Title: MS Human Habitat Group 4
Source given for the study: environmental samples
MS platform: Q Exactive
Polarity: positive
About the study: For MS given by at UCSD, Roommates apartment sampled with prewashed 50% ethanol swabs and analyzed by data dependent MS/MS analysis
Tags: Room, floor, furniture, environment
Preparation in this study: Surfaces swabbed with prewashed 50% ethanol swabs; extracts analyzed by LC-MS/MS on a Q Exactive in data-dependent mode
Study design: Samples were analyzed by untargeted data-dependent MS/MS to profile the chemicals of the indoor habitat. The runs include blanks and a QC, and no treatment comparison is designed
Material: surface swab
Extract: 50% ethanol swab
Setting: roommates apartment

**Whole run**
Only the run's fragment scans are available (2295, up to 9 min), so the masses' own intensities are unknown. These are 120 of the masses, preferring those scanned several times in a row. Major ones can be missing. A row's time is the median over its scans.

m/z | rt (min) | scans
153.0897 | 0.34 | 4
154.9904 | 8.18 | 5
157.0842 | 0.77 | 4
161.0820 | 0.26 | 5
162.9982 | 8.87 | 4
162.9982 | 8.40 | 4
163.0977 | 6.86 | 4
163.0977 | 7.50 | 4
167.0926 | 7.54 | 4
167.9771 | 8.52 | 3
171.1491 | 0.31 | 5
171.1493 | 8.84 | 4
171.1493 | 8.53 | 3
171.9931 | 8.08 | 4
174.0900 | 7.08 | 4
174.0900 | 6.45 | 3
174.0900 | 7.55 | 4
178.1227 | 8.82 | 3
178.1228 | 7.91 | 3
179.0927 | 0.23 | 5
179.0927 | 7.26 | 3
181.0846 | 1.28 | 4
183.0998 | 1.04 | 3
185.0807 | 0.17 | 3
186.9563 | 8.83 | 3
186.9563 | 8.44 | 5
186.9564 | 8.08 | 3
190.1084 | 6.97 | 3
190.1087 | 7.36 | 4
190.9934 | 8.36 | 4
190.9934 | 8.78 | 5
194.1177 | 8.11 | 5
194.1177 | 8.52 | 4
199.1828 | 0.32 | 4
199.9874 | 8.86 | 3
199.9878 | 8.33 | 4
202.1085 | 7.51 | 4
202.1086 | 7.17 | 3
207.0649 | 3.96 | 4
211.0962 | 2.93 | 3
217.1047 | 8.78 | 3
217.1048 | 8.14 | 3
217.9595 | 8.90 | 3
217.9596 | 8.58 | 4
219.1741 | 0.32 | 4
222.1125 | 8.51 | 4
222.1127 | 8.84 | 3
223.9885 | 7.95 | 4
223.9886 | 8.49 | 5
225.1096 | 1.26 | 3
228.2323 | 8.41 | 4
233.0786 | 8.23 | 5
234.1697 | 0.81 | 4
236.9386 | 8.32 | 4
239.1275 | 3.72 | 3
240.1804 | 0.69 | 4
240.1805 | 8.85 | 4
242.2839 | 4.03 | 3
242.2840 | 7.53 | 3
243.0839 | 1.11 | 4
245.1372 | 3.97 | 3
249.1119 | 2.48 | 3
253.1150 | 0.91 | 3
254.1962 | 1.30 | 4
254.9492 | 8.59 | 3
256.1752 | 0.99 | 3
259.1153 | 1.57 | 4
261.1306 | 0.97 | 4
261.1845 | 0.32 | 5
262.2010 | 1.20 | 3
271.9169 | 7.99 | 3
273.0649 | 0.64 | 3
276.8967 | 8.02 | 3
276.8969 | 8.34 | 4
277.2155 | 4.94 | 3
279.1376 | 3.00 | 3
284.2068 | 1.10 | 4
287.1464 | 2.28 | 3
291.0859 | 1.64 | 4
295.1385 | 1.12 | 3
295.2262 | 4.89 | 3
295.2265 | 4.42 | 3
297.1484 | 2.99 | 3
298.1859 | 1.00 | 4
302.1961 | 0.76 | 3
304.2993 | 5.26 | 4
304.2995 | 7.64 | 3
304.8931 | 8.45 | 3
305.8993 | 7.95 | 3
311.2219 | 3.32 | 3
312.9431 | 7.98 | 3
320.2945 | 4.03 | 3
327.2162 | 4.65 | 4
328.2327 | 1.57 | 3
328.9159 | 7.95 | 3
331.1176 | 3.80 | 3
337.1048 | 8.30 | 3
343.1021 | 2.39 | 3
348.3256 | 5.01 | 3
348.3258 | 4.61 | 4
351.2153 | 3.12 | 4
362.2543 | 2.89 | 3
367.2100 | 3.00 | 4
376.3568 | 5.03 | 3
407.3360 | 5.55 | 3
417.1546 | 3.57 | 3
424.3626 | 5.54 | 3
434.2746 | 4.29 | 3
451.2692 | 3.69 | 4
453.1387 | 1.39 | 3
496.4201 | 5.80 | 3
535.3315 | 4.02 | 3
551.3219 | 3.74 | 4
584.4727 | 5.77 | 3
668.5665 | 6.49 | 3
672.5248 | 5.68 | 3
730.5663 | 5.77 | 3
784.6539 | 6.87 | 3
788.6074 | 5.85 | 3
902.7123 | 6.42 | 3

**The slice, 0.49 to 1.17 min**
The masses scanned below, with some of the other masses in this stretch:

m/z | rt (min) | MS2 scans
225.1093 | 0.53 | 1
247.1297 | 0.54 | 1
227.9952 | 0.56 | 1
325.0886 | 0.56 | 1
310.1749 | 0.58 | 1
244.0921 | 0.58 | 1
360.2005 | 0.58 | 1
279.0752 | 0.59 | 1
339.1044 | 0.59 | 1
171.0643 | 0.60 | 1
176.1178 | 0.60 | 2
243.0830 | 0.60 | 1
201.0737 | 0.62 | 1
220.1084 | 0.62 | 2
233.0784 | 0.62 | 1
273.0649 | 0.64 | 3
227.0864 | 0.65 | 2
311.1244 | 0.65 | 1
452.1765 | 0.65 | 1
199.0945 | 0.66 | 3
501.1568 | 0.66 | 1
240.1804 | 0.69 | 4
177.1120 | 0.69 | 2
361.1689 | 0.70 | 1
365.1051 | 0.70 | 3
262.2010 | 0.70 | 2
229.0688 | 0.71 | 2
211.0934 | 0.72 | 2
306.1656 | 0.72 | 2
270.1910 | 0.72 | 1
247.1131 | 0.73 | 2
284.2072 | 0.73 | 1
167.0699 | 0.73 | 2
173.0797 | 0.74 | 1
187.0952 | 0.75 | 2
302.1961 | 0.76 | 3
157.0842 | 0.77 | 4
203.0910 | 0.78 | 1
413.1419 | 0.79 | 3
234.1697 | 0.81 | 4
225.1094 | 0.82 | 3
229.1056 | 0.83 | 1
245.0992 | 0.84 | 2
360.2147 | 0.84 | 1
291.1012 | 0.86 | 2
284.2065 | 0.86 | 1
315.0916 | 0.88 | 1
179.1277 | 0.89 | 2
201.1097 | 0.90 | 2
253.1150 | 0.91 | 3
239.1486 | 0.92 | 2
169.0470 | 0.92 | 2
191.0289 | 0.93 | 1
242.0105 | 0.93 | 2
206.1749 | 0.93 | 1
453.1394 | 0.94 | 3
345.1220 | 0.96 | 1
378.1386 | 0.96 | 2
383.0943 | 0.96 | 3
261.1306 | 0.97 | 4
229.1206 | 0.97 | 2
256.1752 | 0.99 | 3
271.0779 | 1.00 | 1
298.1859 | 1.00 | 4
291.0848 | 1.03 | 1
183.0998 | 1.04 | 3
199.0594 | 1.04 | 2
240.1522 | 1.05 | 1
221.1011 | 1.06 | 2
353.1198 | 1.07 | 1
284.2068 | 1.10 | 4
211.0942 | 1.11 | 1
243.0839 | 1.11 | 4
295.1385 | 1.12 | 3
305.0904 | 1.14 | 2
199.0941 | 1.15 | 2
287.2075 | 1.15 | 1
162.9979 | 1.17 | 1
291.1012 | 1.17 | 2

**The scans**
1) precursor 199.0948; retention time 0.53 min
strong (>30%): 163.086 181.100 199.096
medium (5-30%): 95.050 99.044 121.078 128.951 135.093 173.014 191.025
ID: Tentative composition C10H15O4+. Much of the strong signal is not assigned to this ion.

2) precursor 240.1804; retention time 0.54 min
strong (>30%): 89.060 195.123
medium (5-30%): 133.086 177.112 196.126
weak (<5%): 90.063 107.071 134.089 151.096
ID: [M+NH4]+ of C10H22O5, probably 3,6,9,12-Tetraoxatetradecan-1-ol, CCOCCOCCOCCOCCO. (p = 0.73).
Peak assignments: 89.060 = C4H9O2+ | 107.071 = C4H11O3+ | 151.096 = C6H15O4+ (C4H11NO lost) | 177.112 = C8H17O4+ | 195.123 = C8H19O5+ (C2H7N lost)
Candidates for C10H22O5 [M+NH4]+, with the chance of each: 0.73 3,6,9,12-Tetraoxatetradecan-1-ol, CCOCCOCCOCCOCCO | 0.27 none of these

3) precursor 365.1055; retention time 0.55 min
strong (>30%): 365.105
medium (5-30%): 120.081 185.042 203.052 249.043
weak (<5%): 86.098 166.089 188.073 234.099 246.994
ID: Neutral losses: C6H10O5 to 203.052, C6H12O6 to 185.042. Small ions: 120.081 C8H10N+.

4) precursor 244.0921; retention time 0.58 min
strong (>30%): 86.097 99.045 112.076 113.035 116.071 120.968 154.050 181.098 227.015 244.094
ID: Small ions: 116.071 C5H10NO2+, 113.035 C4H5N2O2+, 99.045 C5H7O2+, 86.097 C5H12N+.

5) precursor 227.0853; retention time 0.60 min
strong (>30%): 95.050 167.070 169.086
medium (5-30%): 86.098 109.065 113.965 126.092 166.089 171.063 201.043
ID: Small ions: 126.092 C7H12NO+, 109.065 C7H9O+, 95.050 C6H7O+.

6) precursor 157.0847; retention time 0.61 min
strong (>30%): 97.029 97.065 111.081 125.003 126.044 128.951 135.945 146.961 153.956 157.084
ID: Neutral losses: CH5N to 126.044, CH2O2 to 111.081. Small ions: 111.081 C7H11O+, 97.065 C6H9O+, 97.029 C5H5O2+.

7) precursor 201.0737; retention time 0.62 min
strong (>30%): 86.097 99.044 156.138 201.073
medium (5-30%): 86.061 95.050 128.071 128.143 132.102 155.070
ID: No confident match or formula.

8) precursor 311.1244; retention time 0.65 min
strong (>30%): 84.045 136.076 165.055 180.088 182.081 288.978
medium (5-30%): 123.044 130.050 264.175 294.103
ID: Formula C14H18N2O6, ion [M+H]+. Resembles Glutamyltyrosine (NC(CCC(=O)NC(Cc1ccc(O)cc1)C(=O)O)C(=O)O) but not peak for peak; possibly an isomer.
Peak assignments: 84.045 = C4H6NO+ | 123.044 = C7H7O2+ | 130.050 = C5H8NO3+ | 136.076 = C8H10NO+ | 165.055 = C9H9O3+ | 182.081 = C9H12NO3+

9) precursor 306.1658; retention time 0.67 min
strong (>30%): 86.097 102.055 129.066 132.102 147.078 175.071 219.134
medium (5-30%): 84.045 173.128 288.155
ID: Likely formula C12H23N3O6 ([M+H]+, ion C12H24N3O6+). (p = 0.98). Likely class: Polypeptides.
Peak assignments: 84.045 = C4H6NO+ | 86.097 = C5H12N+ | 102.055 = C4H8NO2+ | 129.066 = C5H9N2O2+ | 132.102 = C6H14NO2+ | 147.078 = C8H9N3+• | 173.128 = C8H17N2O2+ | 175.071 = C6H11N2O4+ | 219.134 = C9H19N2O4+ (C3H5NO2 lost) | 288.155 = C12H22N3O5+ (H2O lost)
Candidates for C12H23N3O6 [M+H]+, with the chance of each: 0.49 Ser-Ser-Leu, CC(C)CC(NC(=O)C(CO)NC(=O)C(N)CO)C(=O)O | 0.10 Ser-Ser-Ile, CCC(C)C(NC(=O)C(CO)NC(=O)C(N)CO)C(=O)O | 0.41 none of these

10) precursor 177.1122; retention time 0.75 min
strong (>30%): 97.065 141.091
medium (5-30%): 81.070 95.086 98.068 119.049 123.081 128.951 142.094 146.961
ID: Likely formula C8H16O4 ([M+H]+, ion C8H17O4+). (p = 0.97).
Peak assignments: 81.070 = C6H9+ | 95.086 = C7H11+ | 97.065 = C6H9O+ | 123.081 = C8H11O+ (3 H2O lost) | 141.091 = C8H13O2+ (2 H2O lost)
Candidates for C8H16O4 [M+H]+, with the chance of each: 0.18 CC(O)C1(O)CCC(O)OC1C (in silico) | 0.04 2,3-Dihydropyrenophorolic acid, CC(O)CCC(O)CCC(=O)O | 0.78 none of these

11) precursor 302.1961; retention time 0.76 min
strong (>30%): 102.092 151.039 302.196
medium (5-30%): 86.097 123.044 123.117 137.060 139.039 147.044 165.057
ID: Tentatively CC1(C)CC(OC(=O)CCC(=O)O)CC(C)(C)N1CCO (C15H27NO5, [M+H]+). (p = 0.69).
Peak assignments: 86.097 = C5H12N+ | 102.092 = C5H12NO+ | 123.044 = C7H7O2+ | 123.117 = C9H15+ | 137.060 = C8H9O2+ | 139.039 = C7H7O3+ | 147.044 = C9H7O2+ | 151.039 = C8H7O3+ | 302.196 = C15H28NO5+ precursor
Candidates for C15H27NO5 [M+H]+, with the chance of each: 0.69 CC1(C)CC(OC(=O)CCC(=O)O)CC(C)(C)N1CCO | 0.31 none of these

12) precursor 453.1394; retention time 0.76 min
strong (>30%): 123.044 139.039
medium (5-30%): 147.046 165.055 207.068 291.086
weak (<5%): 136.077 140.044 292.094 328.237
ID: Tentatively Catechin 7-O-glucopyranoside, OCC1OC(Oc2cc(O)c3c(c2)OC(c2ccc(O)c(O)c2)C(O)C3)C(O)C(O)C1O or a related isomer (C21H24O11, [M+H]+). (p = 0.50).
Peak assignments: 123.044 = C7H7O2+ | 139.039 = C7H7O3+ | 165.055 = C9H9O3+ | 291.086 = C15H15O6+

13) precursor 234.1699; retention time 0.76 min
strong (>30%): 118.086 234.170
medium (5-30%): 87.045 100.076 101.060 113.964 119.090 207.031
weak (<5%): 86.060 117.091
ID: Tentative composition C11H24NO4+. (p = 0.78).
Peak assignments: 87.045 = C4H7O2+ | 100.076 = C5H10NO+ | 101.060 = C5H9O2+ | 118.086 = C5H12NO2+ | 234.170 = C11H24NO4+ precursor

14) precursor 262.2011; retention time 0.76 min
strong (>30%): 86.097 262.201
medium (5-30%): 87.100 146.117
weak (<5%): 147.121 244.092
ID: Likely formula C13H27NO4 ([M+H]+, ion C13H28NO4+). (p = 0.80).
Peak assignments: 86.097 = C5H12N+ | 146.117 = C7H16NO2+ | 262.201 = C13H28NO4+ precursor

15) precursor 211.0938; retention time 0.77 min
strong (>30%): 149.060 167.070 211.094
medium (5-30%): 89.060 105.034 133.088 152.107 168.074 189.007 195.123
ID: Tentative composition C9H16NaO4+. This spectrum alone may not be enough to confirm it.

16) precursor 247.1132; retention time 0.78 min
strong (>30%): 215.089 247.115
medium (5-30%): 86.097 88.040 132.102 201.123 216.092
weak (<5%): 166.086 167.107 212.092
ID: Small ions: 88.040 C3H6NO2+, 86.097 C5H12N+.

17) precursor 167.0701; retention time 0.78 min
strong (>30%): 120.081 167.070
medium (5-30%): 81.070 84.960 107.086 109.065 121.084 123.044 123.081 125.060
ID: Neutral losses: C2H2O to 125.060, CO2 to 123.081. Small ions: 123.044 C7H7O2+, 109.065 C7H9O+, 107.086 C8H11+, 81.070 C6H9+.

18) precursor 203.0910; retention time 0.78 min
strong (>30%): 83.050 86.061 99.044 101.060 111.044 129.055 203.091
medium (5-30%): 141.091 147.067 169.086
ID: Small ions: 111.044 C6H7O2+, 101.060 C5H9O2+, 99.044 C5H7O2+, 86.061 C4H8NO+, 83.050 C5H7O+.

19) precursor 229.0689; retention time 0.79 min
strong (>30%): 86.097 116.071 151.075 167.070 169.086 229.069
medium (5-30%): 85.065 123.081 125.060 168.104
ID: Small ions: 123.081 C8H11O+, 85.065 C5H9O+.

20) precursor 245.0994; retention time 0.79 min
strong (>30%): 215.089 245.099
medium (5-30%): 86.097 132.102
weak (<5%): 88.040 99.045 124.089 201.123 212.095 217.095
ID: Neutral losses: CH2O to 215.089.

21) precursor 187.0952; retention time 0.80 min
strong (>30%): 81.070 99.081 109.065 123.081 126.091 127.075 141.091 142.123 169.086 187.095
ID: Neutral losses: H2O to 169.086, CH2O2 to 141.091, C2H4O2 to 127.075, CH2O2 + H2O to 123.081. Small ions: 109.065 C7H9O+, 99.081 C6H11O+, 81.070 C6H9+.

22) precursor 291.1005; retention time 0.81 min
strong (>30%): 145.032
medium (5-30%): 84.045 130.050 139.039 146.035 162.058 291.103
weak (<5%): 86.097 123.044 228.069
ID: Tentatively CC=CSCC(NC(=O)CCC(N)C(=O)O)C(=O)O (C11H18N2O5S, [M+H]+). (p = 0.63). Likely class: Carboxylic acids and derivatives.
Peak assignments: 84.045 = C4H6NO+ | 86.097 = C5H12N+ | 123.044 = C7H7O2+ | 130.050 = C5H8NO3+ | 139.039 = C7H7O3+ | 145.032 = C6H9O2S+ | 162.058 = C6H12NO2S+ | 291.103 = C11H19N2O5S+ precursor
Candidates for C11H18N2O5S [M+H]+, with the chance of each: 0.63 CC=CSCC(NC(=O)CCC(N)C(=O)O)C(=O)O | 0.37 none of these

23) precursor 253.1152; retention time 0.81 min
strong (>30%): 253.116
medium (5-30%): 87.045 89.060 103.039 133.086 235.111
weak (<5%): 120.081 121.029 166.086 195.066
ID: Small ions: 103.039 C4H7O3+, 89.060 C4H9O2+, 87.045 C4H7O2+.

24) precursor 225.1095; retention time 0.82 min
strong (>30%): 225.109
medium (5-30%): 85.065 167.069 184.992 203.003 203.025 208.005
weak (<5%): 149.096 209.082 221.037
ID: Likely formula C10H18O4 ([M+Na]+, ion C10H18NaO4+).

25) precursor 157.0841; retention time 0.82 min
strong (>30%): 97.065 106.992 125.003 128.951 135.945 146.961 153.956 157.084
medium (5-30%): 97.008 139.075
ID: Tentative composition C6H14NaO3+. This spectrum alone may not be enough to confirm it. Much of the strong signal is not assigned to this ion.

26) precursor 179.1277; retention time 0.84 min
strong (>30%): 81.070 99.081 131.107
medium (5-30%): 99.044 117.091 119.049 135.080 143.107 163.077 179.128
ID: Likely formula C8H18O4 ([M+H]+, ion C8H19O4+). (p = 0.99).
Peak assignments: 81.070 = C6H9+ | 99.044 = C5H7O2+ | 99.081 = C6H11O+ | 117.091 = C6H13O2+ (C2H6O2 lost) | 131.107 = C7H15O2+ (CH4O2 lost) | 143.107 = C8H15O2+ (2 H2O lost) | 179.128 = C8H19O4+ precursor

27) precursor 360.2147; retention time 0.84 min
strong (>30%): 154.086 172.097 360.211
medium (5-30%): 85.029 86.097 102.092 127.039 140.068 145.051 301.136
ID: Small ions: 102.092 C5H12NO+, 86.097 C5H12N+, 85.029 C4H5O2+.

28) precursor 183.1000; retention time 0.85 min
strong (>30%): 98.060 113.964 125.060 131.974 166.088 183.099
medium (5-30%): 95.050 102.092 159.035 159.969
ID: The ion is C6H11N6O+. May be an in-source fragment. Much of the strong signal is not assigned to this ion.

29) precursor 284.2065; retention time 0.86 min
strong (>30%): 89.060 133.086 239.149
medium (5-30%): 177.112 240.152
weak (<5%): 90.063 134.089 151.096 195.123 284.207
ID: Tentatively 3,6,9,12,15-Pentaoxaheptadecan-1-ol, CCOCCOCCOCCOCCOCCO (C12H26O6, [M+NH4]+). (p = 0.55).
Peak assignments: 89.060 = C4H9O2+ | 151.096 = C6H15O4+ | 239.149 = C10H23O6+ (C2H7N lost) | 284.207 = C12H30NO6+ precursor
Candidates for C12H26O6 [M+NH4]+, with the chance of each: 0.55 3,6,9,12,15-Pentaoxaheptadecan-1-ol, CCOCCOCCOCCOCCOCCO | 0.45 none of these

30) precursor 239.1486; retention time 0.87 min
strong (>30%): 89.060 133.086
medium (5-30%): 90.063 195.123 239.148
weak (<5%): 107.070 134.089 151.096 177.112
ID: The ion is C10H23O6+. (p = 1.00). Likely class: Organooxygen compounds. May be an in-source fragment.
Peak assignments: 89.060 = C4H9O2+ | 151.096 = C6H15O4+ (C4H8O2 lost) | 177.112 = C8H17O4+ (C2H6O2 lost) | 195.123 = C8H19O5+ (C2H4O lost) | 239.148 = C10H23O6+ precursor

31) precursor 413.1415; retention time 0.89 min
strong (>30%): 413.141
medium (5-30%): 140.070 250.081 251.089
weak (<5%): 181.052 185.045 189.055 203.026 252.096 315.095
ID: Likely formula C17H26O10 ([M+Na]+, ion C17H26NaO10+). (p = 0.96).
Peak assignments: 185.045 = C8H9O5+ | 189.055 = C11H9O3+ | 250.081 = C11H15NaO5+• | 251.089 = C11H16NaO5+ | 413.141 = C17H26NaO10+ precursor
Candidates for C17H26O10 [M+Na]+, with the chance of each: 0.48 COc1cc(CC(O)CO)cc(OC)c1OC1OC(CO)C(O)C(O)C1O | 0.52 none of these

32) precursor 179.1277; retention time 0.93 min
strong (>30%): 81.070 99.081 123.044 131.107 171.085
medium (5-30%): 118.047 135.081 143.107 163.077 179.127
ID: Likely formula C8H18O4 ([M+H]+, ion C8H19O4+). (p = 0.98).
Peak assignments: 81.070 = C6H9+ | 99.081 = C6H11O+ | 131.107 = C7H15O2+ (CH4O2 lost) | 143.107 = C8H15O2+ (2 H2O lost) | 179.127 = C8H19O4+ precursor

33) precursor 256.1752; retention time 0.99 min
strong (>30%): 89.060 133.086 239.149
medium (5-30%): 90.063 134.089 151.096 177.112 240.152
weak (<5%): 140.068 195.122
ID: Best structure, with high confidence: pentaethylene glycol, OCCOCCOCCOCCOCCO (C10H22O6, [M+NH4]+). (p = 0.91). Likely class: Organooxygen compounds.
Peak assignments: 89.060 = C4H9O2+ | 151.096 = C6H15O4+ | 177.112 = C8H17O4+ | 195.122 = C8H19O5+ (C2H7NO lost) | 239.149 = C10H23O6+ (NH3 lost)
Candidates for C10H22O6 [M+NH4]+, with the chance of each: 0.91 pentaethylene glycol, OCCOCCOCCOCCOCCO | 0.09 none of these

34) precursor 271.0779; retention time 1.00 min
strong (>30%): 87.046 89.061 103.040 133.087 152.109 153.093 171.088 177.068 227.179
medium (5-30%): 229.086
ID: Unknown.

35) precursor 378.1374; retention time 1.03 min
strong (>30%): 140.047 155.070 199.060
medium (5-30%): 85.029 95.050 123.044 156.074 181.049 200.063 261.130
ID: [M+NH4]+ of C15H20O10: Glucosyringic acid, COc1cc(C(=O)O)cc(OC)c1OC1OC(CO)C(O)C(O)C1O, or an isomer much like it. (p = 0.94). Likely class: Tannins.
Peak assignments: 85.029 = C4H5O2+ | 95.050 = C6H7O+ | 123.044 = C7H7O2+ | 140.047 = C7H8O3+• | 155.070 = C8H11O3+ | 181.049 = C9H9O4+ | 199.060 = C9H11O5+
Candidates for C15H20O10 [M+NH4]+, with the chance of each: 0.40 Glucosyringic acid, COc1cc(C(=O)O)cc(OC)c1OC1OC(CO)C(O)C(O)C1O | 0.12 Benzoic acid + 1O, 2MeO, O-Hex, COc1cc(C(=O)OC2OC(CO)C(O)C(O)C2O)cc(OC)c1O | 0.48 none of these

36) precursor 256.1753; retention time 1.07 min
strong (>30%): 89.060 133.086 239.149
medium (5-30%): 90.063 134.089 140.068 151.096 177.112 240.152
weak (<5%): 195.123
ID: Best structure, with high confidence: pentaethylene glycol, OCCOCCOCCOCCOCCO (C10H22O6, [M+NH4]+). (p = 0.91).
Peak assignments: 89.060 = C4H9O2+ | 151.096 = C6H15O4+ | 177.112 = C8H17O4+ | 195.123 = C8H19O5+ (C2H7NO lost) | 239.149 = C10H23O6+ (NH3 lost)
Candidates for C10H22O6 [M+NH4]+, with the chance of each: 0.91 pentaethylene glycol, OCCOCCOCCOCCOCCO | 0.09 none of these

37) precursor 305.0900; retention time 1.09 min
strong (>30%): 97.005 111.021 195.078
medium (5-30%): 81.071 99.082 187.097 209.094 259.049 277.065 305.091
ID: Tentative composition C9H23O7P2+. (p = 0.65).
Peak assignments: 97.005 = CH6O3P+ | 111.021 = C2H8O3P+ | 187.097 = C9H15O4+ | 195.078 = C7H16O4P+ | 209.094 = C8H18O4P+ (CH5O3P lost) | 259.049 = C7H17O6P2+ (C2H6O lost) | 305.091 = C9H23O7P2+ precursor

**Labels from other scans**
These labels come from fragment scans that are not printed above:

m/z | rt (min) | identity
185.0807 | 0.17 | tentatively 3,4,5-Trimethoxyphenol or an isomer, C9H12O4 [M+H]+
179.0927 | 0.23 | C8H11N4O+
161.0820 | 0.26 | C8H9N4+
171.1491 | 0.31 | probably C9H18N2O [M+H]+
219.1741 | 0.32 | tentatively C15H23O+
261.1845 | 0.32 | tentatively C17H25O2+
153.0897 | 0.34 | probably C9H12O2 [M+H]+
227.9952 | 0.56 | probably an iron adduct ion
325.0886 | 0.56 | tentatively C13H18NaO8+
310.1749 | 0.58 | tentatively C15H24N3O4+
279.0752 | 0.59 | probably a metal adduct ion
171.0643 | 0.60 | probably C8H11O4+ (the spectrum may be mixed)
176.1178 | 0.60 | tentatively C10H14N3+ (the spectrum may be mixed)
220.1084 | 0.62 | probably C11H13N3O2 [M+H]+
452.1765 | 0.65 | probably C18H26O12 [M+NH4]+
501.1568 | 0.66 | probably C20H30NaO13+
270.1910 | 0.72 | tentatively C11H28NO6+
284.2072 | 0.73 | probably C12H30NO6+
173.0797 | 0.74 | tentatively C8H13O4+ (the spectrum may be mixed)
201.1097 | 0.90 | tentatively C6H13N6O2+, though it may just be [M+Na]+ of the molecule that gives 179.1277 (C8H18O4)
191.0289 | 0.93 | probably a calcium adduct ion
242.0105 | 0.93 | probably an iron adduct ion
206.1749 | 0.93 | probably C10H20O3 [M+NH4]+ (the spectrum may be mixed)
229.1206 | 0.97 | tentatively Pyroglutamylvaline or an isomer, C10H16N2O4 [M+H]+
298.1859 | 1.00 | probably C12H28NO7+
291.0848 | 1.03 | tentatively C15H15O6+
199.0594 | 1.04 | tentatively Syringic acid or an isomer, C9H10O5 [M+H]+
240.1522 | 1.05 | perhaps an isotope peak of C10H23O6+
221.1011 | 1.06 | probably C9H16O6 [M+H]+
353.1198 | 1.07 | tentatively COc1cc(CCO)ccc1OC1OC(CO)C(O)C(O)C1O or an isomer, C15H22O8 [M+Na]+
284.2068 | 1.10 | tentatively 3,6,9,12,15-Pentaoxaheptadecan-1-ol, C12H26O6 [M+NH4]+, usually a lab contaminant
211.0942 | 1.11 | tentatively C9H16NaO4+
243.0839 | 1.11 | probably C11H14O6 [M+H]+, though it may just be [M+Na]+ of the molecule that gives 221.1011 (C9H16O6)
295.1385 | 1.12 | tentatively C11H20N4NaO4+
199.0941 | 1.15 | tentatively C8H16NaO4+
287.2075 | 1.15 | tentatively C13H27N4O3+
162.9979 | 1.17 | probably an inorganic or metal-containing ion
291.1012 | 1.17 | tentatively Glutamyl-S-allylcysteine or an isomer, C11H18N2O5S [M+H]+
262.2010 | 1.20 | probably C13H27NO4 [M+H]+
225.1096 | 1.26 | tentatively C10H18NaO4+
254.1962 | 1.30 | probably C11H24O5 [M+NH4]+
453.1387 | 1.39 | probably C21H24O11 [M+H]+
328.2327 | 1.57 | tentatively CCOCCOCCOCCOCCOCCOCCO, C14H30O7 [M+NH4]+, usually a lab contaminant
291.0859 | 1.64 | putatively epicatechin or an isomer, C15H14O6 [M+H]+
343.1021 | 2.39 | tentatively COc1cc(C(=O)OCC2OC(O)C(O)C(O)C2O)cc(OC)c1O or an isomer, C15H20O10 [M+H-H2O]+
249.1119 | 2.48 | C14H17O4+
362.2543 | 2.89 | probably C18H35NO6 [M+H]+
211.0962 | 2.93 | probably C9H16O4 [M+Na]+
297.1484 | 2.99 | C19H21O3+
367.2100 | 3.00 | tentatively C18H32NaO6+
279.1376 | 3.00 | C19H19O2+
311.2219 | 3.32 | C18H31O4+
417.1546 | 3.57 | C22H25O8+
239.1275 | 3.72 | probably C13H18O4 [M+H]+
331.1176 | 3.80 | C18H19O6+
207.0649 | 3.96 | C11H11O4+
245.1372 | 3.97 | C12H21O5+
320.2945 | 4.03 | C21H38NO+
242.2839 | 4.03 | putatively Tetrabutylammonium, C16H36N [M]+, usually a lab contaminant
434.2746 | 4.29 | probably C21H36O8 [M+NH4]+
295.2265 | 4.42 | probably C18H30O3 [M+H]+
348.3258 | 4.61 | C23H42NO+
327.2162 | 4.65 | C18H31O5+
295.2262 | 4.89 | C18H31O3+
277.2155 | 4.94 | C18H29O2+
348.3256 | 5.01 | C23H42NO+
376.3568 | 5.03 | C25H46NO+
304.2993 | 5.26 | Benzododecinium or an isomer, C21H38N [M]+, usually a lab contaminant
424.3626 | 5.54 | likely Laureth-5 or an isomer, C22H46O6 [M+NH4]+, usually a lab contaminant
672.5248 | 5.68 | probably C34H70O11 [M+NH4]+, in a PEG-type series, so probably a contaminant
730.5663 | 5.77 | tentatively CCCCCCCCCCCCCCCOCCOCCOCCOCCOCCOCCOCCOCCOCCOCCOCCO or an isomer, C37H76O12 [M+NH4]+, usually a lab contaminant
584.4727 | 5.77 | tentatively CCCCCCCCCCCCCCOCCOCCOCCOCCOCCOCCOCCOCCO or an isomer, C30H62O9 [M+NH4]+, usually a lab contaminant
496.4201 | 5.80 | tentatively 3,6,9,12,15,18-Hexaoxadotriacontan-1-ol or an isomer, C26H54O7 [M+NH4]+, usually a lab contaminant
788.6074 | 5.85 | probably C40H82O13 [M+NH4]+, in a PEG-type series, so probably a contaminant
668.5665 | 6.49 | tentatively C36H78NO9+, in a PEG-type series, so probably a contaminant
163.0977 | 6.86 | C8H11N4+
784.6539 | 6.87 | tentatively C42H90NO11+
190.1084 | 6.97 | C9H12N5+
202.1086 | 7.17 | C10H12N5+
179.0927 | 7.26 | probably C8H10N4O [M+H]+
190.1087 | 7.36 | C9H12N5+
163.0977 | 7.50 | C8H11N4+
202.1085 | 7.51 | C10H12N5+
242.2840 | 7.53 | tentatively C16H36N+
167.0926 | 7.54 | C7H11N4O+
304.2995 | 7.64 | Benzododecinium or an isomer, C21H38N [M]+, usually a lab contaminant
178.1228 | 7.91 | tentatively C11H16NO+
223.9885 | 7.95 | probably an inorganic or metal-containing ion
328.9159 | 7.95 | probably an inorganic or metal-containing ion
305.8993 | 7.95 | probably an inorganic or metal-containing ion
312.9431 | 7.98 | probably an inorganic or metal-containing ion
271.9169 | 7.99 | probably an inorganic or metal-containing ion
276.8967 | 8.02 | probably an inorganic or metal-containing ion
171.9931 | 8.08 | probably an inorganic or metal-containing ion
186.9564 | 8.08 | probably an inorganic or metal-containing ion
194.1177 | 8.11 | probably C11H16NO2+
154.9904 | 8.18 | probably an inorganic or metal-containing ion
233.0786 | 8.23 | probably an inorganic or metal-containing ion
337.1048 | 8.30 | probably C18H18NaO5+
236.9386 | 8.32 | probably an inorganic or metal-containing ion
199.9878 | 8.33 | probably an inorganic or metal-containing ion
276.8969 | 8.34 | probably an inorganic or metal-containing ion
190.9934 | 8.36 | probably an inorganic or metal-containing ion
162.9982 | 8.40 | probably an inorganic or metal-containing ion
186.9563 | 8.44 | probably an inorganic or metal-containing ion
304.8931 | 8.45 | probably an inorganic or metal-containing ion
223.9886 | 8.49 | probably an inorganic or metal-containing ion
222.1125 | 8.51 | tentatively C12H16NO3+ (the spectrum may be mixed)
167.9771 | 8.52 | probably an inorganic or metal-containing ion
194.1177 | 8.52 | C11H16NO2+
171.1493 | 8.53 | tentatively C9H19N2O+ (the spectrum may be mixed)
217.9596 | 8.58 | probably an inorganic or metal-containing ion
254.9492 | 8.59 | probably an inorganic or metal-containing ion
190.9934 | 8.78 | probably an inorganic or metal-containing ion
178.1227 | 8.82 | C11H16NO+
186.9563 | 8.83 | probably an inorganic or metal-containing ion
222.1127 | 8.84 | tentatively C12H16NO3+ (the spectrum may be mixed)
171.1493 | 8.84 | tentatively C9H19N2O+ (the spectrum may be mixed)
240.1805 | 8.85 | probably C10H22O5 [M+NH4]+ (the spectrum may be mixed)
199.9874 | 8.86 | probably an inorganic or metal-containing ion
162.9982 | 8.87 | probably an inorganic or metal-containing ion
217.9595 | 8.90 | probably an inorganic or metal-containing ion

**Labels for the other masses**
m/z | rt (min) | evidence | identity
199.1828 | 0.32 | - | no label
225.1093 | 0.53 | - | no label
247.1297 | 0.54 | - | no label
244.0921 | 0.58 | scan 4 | no label
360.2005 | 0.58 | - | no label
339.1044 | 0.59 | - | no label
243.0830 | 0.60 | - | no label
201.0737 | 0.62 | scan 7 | no label
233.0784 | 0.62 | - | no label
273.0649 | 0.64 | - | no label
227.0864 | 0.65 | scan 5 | no label
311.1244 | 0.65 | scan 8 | tentatively Glutamyltyrosine or an isomer, C14H18N2O6 [M+H]+
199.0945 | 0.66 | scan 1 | tentatively C10H15O4+ (the spectrum may be mixed)
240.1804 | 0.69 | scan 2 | likely 3,6,9,12-Tetraoxatetradecan-1-ol, C10H22O5 [M+NH4]+, usually a lab contaminant
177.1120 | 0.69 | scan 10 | probably C8H16O4 [M+H]+
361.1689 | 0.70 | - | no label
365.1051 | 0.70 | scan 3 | no label
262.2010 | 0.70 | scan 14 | probably C13H27NO4 [M+H]+
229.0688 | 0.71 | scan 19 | no label
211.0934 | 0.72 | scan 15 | tentatively C9H16NaO4+
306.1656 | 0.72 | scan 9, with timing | probably C12H23N3O6 [M+H]+, though it may just be [M+2Na-H]+ of the molecule that gives 262.2010 (C13H27NO4)
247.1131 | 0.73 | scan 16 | no label
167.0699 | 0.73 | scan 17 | no label
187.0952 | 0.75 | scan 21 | no label
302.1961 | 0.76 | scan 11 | tentatively CC1(C)CC(OC(=O)CCC(=O)O)CC(C)(C)N1CCO, C15H27NO5 [M+H]+, usually a lab contaminant
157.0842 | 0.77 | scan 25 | tentatively C6H14NaO3+ (the spectrum may be mixed)
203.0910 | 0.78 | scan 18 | no label
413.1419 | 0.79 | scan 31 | probably C17H26O10 [M+Na]+
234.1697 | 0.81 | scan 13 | tentatively C11H24NO4+
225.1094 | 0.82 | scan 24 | probably C10H18O4 [M+Na]+
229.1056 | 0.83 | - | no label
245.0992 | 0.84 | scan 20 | no label
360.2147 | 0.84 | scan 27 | no label
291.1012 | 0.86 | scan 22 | tentatively CC=CSCC(NC(=O)CCC(N)C(=O)O)C(=O)O, C11H18N2O5S [M+H]+
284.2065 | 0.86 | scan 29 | tentatively 3,6,9,12,15-Pentaoxaheptadecan-1-ol, C12H26O6 [M+NH4]+, usually a lab contaminant
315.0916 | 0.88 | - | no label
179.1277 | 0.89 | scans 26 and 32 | probably C8H18O4 [M+H]+
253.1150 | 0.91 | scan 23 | no label
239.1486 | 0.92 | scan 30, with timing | probably [M+H]+ of the molecule that gives 256.1752 (pentaethylene glycol), usually a lab contaminant
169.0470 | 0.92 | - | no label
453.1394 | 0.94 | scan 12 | tentatively Catechin 7-O-glucopyranoside or an isomer, C21H24O11 [M+H]+
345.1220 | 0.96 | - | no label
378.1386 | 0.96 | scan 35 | Glucosyringic acid or an isomer, C15H20O10 [M+NH4]+
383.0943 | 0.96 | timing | probably [M+Na]+ of the molecule that gives 378.1386 (Glucosyringic acid or an isomer)
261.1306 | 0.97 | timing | probably [M+Na]+ of the molecule that gives 256.1752 (pentaethylene glycol), usually a lab contaminant
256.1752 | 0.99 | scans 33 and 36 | pentaethylene glycol, C10H22O6 [M+NH4]+, usually a lab contaminant
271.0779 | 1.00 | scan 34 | no label
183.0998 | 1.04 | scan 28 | probably C6H11N6O+ (the spectrum may be mixed)
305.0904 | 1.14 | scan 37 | tentatively C9H23O7P2+
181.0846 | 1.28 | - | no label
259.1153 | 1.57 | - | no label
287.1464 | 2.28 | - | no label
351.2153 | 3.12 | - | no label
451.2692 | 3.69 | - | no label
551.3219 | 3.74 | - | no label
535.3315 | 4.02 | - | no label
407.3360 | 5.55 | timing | probably [M+H]+ of the molecule that gives 424.3626 (likely Laureth-5 or an isomer), usually a lab contaminant
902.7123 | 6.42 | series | likely an ethoxylated polymer, one of a series 44.026 Da apart in neutral mass
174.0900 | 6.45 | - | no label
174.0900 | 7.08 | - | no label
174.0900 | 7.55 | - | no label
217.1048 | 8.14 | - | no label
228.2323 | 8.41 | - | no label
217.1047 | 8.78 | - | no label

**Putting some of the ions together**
- At 0.96 min, 2 masses probably come from one molecule, Glucosyringic acid or an isomer (C15H20O10): 378.1386 [M+NH4]+ and 383.0943 [M+Na]+.
- At 0.99 min, 3 masses probably come from one molecule, pentaethylene glycol (C10H22O6), usually a lab contaminant: 256.1752 [M+NH4]+, 239.1486 [M+H]+ and 261.1306 [M+Na]+.
- At 5.54 min, 2 masses probably come from one molecule, likely Laureth-5 or an isomer (C22H46O6), usually a lab contaminant: 424.3626 [M+NH4]+ and 407.3360 [M+H]+.